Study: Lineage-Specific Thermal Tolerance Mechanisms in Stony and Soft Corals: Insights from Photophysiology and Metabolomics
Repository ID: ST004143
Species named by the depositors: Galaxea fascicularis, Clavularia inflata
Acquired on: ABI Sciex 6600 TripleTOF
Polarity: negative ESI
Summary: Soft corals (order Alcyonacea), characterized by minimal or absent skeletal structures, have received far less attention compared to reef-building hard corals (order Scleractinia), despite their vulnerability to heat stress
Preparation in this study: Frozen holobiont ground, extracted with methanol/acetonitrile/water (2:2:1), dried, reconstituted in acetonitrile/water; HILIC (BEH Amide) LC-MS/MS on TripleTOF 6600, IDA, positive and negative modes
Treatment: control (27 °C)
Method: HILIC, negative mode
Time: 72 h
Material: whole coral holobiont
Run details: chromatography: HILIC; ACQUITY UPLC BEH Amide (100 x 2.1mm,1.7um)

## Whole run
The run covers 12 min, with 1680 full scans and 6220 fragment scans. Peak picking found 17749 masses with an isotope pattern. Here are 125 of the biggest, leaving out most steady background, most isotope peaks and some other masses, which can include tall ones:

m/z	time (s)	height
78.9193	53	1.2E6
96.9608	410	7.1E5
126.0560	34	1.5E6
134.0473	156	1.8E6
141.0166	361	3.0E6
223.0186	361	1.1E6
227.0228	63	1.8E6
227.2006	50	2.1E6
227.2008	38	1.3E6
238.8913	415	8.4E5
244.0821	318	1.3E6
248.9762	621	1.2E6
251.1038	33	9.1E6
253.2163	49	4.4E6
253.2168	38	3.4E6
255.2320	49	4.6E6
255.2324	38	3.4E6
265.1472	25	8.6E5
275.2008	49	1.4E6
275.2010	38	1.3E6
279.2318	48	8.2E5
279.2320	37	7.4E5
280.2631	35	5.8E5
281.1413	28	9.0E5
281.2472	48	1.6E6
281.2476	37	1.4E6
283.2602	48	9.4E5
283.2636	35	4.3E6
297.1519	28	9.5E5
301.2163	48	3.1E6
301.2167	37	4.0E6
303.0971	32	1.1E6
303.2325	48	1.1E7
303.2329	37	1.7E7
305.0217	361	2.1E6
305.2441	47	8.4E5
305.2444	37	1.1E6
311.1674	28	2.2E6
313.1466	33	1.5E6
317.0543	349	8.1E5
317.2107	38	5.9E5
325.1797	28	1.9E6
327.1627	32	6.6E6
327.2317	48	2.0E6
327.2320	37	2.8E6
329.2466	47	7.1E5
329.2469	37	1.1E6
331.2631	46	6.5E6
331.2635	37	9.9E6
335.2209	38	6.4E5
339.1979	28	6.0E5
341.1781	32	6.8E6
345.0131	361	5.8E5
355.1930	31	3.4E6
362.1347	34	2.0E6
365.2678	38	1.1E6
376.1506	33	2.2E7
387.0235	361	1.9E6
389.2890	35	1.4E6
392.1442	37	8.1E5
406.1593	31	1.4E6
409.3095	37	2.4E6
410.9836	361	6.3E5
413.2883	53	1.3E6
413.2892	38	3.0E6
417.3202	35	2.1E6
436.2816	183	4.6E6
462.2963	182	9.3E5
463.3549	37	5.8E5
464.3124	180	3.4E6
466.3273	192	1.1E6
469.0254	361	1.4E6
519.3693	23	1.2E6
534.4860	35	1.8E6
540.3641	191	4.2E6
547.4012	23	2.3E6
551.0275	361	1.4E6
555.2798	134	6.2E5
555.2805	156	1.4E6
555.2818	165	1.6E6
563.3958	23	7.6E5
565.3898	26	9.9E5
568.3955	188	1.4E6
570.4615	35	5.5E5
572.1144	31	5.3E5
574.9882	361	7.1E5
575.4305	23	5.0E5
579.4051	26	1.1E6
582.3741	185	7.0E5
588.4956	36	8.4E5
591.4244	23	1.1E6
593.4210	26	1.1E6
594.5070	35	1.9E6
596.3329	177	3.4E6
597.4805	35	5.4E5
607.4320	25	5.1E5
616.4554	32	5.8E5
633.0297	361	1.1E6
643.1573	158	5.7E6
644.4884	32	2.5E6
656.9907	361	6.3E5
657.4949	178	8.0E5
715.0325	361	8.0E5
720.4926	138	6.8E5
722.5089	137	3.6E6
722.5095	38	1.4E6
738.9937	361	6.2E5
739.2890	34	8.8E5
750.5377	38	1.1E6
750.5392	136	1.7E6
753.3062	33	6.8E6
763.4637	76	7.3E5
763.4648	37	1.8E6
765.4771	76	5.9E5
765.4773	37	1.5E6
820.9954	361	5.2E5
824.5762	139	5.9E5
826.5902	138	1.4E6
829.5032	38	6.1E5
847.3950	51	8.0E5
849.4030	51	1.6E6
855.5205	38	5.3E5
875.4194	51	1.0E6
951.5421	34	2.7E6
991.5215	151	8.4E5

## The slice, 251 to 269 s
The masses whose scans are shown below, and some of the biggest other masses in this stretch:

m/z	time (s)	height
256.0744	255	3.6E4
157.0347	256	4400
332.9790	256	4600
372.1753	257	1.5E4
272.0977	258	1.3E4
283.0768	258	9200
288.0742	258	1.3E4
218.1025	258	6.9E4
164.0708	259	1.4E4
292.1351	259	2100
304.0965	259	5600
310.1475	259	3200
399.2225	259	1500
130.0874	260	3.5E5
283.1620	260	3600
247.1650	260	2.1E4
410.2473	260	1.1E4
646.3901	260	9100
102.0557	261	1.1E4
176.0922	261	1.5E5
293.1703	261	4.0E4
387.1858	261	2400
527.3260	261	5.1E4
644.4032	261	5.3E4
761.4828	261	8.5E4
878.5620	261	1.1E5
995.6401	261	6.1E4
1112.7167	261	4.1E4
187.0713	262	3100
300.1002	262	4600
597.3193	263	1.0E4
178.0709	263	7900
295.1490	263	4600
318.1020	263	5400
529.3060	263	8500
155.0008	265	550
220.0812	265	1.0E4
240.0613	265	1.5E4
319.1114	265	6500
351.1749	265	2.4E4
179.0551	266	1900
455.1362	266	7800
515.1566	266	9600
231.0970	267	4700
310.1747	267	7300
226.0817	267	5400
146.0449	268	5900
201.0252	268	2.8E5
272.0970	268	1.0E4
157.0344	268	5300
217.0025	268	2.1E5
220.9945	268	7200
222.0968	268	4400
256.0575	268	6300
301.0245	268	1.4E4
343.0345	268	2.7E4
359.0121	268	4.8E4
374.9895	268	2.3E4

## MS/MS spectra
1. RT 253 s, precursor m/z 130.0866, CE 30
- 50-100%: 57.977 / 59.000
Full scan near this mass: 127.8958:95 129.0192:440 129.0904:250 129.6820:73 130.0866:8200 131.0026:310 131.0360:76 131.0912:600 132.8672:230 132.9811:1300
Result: Tentative composition C6H12NO2-.

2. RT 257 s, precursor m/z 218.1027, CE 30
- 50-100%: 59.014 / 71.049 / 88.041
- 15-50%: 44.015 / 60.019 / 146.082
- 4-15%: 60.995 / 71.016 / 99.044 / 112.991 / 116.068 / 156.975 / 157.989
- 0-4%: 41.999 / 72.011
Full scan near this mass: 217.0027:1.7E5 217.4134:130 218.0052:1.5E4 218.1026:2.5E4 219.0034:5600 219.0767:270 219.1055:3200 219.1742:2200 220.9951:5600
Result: Ion formula C9H16NO5-; adduct and structure open. This scan alone may not settle the call.
Peaks:
- 44.015 CH2NO-
- 59.014 C2H3O2-
- 71.049 C4H7O-
- 88.041 C3H6NO2-
- 99.044 C5H7O2-
- 146.082 C6H12NO3- loss of C3H4O2

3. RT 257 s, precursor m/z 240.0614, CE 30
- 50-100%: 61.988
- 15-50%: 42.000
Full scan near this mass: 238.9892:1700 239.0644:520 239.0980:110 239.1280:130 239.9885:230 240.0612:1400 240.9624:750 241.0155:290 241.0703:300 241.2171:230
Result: Tentative composition C9H10N3O5-. Another ion of the same compound would help confirm this.
Peaks:
- 42.000 CNO-

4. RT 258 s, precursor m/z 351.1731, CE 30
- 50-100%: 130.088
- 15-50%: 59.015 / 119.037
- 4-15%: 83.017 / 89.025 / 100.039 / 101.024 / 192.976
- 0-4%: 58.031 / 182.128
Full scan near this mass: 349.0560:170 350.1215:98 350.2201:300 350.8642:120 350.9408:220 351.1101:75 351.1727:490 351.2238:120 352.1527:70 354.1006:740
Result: Tentative composition C14H27N2O8-. The spectrum may be mixed.
Peaks:
- 59.015 C2H3O2-
- 89.025 C3H5O3-
- 100.039 C4H6NO2-
- 101.024 C4H5O3-
- 130.088 C6H12NO2-

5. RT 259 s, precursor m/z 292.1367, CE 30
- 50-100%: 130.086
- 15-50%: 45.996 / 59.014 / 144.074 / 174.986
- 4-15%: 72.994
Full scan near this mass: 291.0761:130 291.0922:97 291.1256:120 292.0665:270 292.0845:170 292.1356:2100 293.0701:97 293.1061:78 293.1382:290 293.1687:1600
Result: C12H22NO7-; most likely C12H23NO7 as [M-H]-. No structure assigned. This scan alone may not settle the call.
Possible structures for C12H23NO7 [M-H]- (probability):
- 11% CCC(C)C(N)C(=O)OCC1OC(O)C(O)C(O)C1O
- 3% CC(C)CC(N)C(=O)OC1C(O)C(O)OC(CO)C1O
- 3% CC(C)CC(N)C(=O)OCC1OC(O)C(O)C(O)C1O
- 83% none of these
Peaks:
- 59.014 C2H3O2-
- 72.994 C2HO3-
- 130.086 C6H12NO2-

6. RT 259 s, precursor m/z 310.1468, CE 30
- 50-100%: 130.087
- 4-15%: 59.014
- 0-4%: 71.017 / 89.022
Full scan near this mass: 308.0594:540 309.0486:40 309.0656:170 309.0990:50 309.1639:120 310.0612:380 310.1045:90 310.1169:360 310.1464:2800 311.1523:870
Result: Tentative composition C12H24NO8-.
Peaks:
- 59.014 C2H3O2-
- 130.087 C6H12NO2-

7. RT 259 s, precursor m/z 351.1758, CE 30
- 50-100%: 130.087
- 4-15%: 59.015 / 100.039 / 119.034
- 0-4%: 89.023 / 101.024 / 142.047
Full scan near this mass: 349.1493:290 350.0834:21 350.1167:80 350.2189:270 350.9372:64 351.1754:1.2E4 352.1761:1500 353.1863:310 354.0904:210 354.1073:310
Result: Tentative composition C14H27N2O8-.
Peaks:
- 59.015 C2H3O2-
- 100.039 C4H6NO2-
- 119.034 C4H7O4-
- 130.087 C6H12NO2-

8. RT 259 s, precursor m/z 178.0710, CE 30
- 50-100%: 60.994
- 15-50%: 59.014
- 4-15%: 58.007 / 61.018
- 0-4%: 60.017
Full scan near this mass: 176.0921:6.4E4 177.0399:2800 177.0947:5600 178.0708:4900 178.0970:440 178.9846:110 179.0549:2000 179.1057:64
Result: Ion formula C6H12NO5-; adduct and structure open.
Peaks:
- 59.014 C2H3O2-
- 60.994 CHO3-

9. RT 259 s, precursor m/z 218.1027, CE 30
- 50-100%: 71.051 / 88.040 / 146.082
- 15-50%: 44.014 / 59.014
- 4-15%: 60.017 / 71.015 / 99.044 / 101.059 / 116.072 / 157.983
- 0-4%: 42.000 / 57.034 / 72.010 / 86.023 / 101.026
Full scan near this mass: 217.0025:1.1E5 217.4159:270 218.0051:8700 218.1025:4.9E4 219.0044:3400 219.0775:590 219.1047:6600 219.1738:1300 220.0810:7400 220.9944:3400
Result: [M-H]-, C9H17NO5, CC(C)(CO)C(O)C(=O)NCCC(=O)O, pantothenic acid [level 2]. (Organic oxygen compounds / Organooxygen compounds).
Peaks:
- 42.000 CNO- cyanate
- 44.014 CH2NO-
- 59.014 C2H3O2- acetate or sugar cross-ring ion
- 71.015 C3H3O2-
- 71.051 C4H7O- from *C(C)(C)CO
- 72.010 C2H2NO2-
- 88.040 C3H6NO2-
- 99.044 C5H7O2-
- 116.072 C5H10NO2-
- 146.082 C6H12NO3- from *NC(=O)C(O)C(C)(C)CO

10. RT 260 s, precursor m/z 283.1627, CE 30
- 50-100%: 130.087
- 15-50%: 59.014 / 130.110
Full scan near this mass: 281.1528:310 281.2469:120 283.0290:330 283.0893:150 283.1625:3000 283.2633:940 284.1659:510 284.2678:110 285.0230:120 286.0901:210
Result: Comes out with scan 1, and together they fit one molecule, C6H13NO2, as [M-H]- there and [2M+Na-2H]- here. Going by this scan only: C14H23N2O4-; most likely C14H24N2O4 as [M-H]-. No structure assigned. This scan alone may not settle the call.
Peaks:
- 59.014 C2H3O2-
- 130.087 C6H12NO2-

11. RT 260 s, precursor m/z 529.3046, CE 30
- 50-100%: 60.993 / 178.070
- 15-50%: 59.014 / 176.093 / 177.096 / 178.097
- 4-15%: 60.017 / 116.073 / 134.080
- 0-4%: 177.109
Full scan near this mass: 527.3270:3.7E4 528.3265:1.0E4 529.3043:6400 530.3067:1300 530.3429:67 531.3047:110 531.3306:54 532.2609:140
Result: Low-mass fragments fit 116.073 C5H10NO2-, 59.014 C2H3O2-. Formula: undetermined. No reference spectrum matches.

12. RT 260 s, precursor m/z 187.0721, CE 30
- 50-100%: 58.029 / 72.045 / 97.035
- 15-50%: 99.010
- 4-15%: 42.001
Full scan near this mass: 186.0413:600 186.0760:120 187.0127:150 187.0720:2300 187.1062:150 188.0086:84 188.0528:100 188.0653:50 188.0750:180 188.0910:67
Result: C7H11N2O4-; most likely C7H12N2O4 as [M-H]-. No structure assigned.
Possible structures for C7H12N2O4 [M-H]- (probability):
- 6% Aceglutamide, CC(=O)NC(CCC(N)=O)C(=O)O
- 5% O=C(O)CNC(=O)C1CC(O)CN1
- 4% 4-amino-4-oxo-2-(propanoylamino)butanoic acid, CCC(=O)NC(CC(N)=O)C(=O)O (in silico)
- 3% 4-acetamido-5-amino-5-oxopentanoic acid, CC(=O)NC(CCC(=O)O)C(N)=O
- 82% none of these
Peaks:
- 58.029 C2H4NO-
- 72.045 C3H6NO-
- 99.010 C4H3O3- loss of C3H8N2O

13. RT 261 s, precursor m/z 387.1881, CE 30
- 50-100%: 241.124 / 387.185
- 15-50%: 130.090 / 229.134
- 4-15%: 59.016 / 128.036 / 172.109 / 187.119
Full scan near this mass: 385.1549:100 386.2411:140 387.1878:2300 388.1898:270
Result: Low-mass fragments fit 59.016 C2H3O2-. Formula candidates: C13H33N4O5P2-, score 0.08. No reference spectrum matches.

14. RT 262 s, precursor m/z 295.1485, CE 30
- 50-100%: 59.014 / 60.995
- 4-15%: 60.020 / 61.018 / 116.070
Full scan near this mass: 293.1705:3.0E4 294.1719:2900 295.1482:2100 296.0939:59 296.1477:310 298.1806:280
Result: Low-mass fragments fit 116.070 C5H10NO2-, 59.014 C2H3O2-. Formula candidates: C11H23N2O7-, score 0.28. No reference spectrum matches.

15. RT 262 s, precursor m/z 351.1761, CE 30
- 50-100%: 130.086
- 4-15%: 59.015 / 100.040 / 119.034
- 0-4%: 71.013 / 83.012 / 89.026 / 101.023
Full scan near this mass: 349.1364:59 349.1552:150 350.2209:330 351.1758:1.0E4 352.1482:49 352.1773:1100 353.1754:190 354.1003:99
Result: Tentative composition C14H27N2O8-.
Peaks:
- 59.015 C2H3O2-
- 100.040 C4H6NO2-
- 119.034 C4H7O4-
- 130.086 C6H12NO2-

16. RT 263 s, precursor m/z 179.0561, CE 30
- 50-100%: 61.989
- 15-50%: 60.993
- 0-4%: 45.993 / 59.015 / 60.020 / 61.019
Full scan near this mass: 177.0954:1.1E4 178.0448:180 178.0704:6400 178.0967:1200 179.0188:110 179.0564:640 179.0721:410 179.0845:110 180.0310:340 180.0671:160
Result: Tentative composition C6H11O6-. Much of the strong signal is not assigned to this ion. The spectrum may be mixed.

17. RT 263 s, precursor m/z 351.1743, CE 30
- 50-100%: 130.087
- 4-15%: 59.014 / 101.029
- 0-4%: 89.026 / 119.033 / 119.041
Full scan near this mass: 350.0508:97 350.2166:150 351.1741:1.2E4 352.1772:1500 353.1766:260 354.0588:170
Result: Tentative composition C14H27N2O8-.
Peaks:
- 59.014 C2H3O2-
- 130.087 C6H12NO2-

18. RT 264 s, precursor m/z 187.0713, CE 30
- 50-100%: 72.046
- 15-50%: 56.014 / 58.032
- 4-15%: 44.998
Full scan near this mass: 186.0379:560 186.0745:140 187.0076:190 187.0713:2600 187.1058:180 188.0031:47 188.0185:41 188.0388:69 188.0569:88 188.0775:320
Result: C7H11N2O4-; most likely C7H12N2O4 as [M-H]-. No structure assigned. This scan alone may not settle the call.
Peaks:
- 44.998 CHO2-
- 56.014 C2H2NO-
- 72.046 C3H6NO-

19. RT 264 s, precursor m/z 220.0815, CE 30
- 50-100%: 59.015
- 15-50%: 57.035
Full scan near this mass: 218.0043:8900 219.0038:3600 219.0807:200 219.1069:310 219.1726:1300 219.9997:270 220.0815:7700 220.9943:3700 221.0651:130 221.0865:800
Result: C8H14NO6-; most likely C8H15NO6 as [M-H]-. No structure assigned. This scan alone may not settle the call.
Possible structures for C8H15NO6 [M-H]- (probability):
- 22% N-Acetyl-D-Mannosamine, CC(=O)NC(C=O)C(O)C(O)C(O)CO
- 3% N-acetylglucosamine, CC(=O)NC1C(O)OC(CO)C(O)C1O
- 75% none of these
Peaks:
- 57.035 C3H5O-
- 59.015 C2H3O2-

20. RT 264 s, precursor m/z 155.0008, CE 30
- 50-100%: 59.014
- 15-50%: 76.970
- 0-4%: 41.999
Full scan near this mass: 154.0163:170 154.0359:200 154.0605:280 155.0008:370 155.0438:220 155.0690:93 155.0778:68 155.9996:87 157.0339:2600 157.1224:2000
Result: Ion formula C3H7O5S-; adduct and structure open. Another ion of the same compound would help confirm this. The spectrum may be mixed.
Peaks:
- 59.014 C2H3O2- loss of CH4O3S
- 76.970 CHO2S- loss of C2H6O3

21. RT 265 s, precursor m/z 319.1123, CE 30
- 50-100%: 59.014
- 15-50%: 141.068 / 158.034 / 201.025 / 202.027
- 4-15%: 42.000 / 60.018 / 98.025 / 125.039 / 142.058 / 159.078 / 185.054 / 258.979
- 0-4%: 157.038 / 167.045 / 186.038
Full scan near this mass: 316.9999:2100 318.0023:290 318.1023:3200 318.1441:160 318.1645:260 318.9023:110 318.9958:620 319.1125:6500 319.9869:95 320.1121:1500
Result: Low-mass fragments fit 98.025 C4H4NO2-, 59.014 C2H3O2-. Formula candidates: C12H19N2O8-, score 0.25. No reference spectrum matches.

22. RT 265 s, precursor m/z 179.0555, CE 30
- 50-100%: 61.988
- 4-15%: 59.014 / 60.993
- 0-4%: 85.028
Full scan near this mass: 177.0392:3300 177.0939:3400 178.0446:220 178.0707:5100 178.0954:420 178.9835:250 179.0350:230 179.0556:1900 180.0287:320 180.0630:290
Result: Tentative composition C6H11O6-. Much of the strong signal is not assigned to this ion.

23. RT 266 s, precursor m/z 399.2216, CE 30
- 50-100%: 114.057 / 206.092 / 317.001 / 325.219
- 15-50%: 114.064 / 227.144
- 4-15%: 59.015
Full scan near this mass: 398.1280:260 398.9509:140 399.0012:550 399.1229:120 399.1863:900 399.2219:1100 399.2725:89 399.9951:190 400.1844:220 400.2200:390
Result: Ion formula C18H31N4O6-; adduct and structure open. This scan alone may not settle the call. The spectrum may be mixed.

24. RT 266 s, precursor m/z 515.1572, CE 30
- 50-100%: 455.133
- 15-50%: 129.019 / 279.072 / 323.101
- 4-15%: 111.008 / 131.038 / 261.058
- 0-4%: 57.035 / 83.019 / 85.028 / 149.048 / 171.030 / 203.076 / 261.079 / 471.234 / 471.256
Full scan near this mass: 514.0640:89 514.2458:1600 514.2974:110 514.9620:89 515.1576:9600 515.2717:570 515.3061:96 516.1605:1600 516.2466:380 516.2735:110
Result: Formula candidates: C20H27N4O12-, score 0.10. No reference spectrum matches.

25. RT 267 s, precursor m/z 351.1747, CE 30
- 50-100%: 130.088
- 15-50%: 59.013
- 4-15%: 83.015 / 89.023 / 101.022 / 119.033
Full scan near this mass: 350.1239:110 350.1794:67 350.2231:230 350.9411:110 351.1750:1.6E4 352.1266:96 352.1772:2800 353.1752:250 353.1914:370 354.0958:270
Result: Tentative composition C14H27N2O8-.
Peaks:
- 59.013 C2H3O2-
- 83.015 C4H3O2-
- 89.023 C3H5O3-
- 119.033 C4H7O4-
- 130.088 C6H12NO2-

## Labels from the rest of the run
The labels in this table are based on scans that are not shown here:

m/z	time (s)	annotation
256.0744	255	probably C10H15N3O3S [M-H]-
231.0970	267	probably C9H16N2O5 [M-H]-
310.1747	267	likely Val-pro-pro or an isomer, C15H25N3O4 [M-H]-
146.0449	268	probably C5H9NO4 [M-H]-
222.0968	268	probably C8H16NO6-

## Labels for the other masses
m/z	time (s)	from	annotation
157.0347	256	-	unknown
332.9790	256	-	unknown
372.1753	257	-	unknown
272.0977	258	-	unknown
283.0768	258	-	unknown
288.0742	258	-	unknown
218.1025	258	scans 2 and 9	putatively pantothenic acid, C9H17NO5 [M-H]-
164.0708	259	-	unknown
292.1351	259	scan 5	probably C12H23NO7 [M-H]-
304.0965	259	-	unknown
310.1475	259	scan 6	tentatively C12H24NO8-
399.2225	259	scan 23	probably C18H31N4O6- (the spectrum may be mixed)
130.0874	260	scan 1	tentatively C6H12NO2-, which with 176.0922 fits [M-H]- of C6H13NO2
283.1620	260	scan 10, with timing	probably C14H24N2O4 [M-H]-, though it may just be [2M+Na-2H]- of the molecule that gives 130.0874 (tentatively C6H13NO2)
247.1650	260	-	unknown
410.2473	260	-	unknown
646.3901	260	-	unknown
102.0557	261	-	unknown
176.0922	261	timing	probably [M+HCOO]- of the molecule that gives 130.0874 (tentatively C6H13NO2)
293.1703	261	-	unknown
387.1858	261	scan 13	unknown
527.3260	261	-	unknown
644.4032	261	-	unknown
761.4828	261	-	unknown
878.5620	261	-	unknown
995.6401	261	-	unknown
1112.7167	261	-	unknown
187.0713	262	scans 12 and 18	probably C7H12N2O4 [M-H]-
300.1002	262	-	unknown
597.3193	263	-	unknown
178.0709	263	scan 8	C6H12NO5-
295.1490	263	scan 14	unknown
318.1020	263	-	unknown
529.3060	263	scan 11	unknown
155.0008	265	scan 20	probably C3H7O5S- (the spectrum may be mixed)
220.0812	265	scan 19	probably C8H15NO6 [M-H]-
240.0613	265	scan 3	tentatively C9H10N3O5-
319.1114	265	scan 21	unknown
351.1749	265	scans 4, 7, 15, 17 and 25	tentatively C14H27N2O8- (the spectrum may be mixed)
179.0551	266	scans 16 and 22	tentatively C6H11O6- (the spectrum may be mixed)
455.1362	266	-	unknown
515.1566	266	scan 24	unknown
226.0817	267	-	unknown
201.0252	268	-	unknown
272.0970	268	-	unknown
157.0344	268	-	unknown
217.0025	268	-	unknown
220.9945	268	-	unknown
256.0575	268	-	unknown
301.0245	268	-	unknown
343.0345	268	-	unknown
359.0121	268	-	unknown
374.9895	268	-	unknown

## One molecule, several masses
- At 260 s, 2 masses probably come from one molecule, C6H13NO2: 130.0874 [M-H]- and 176.0922 [M+HCOO]-.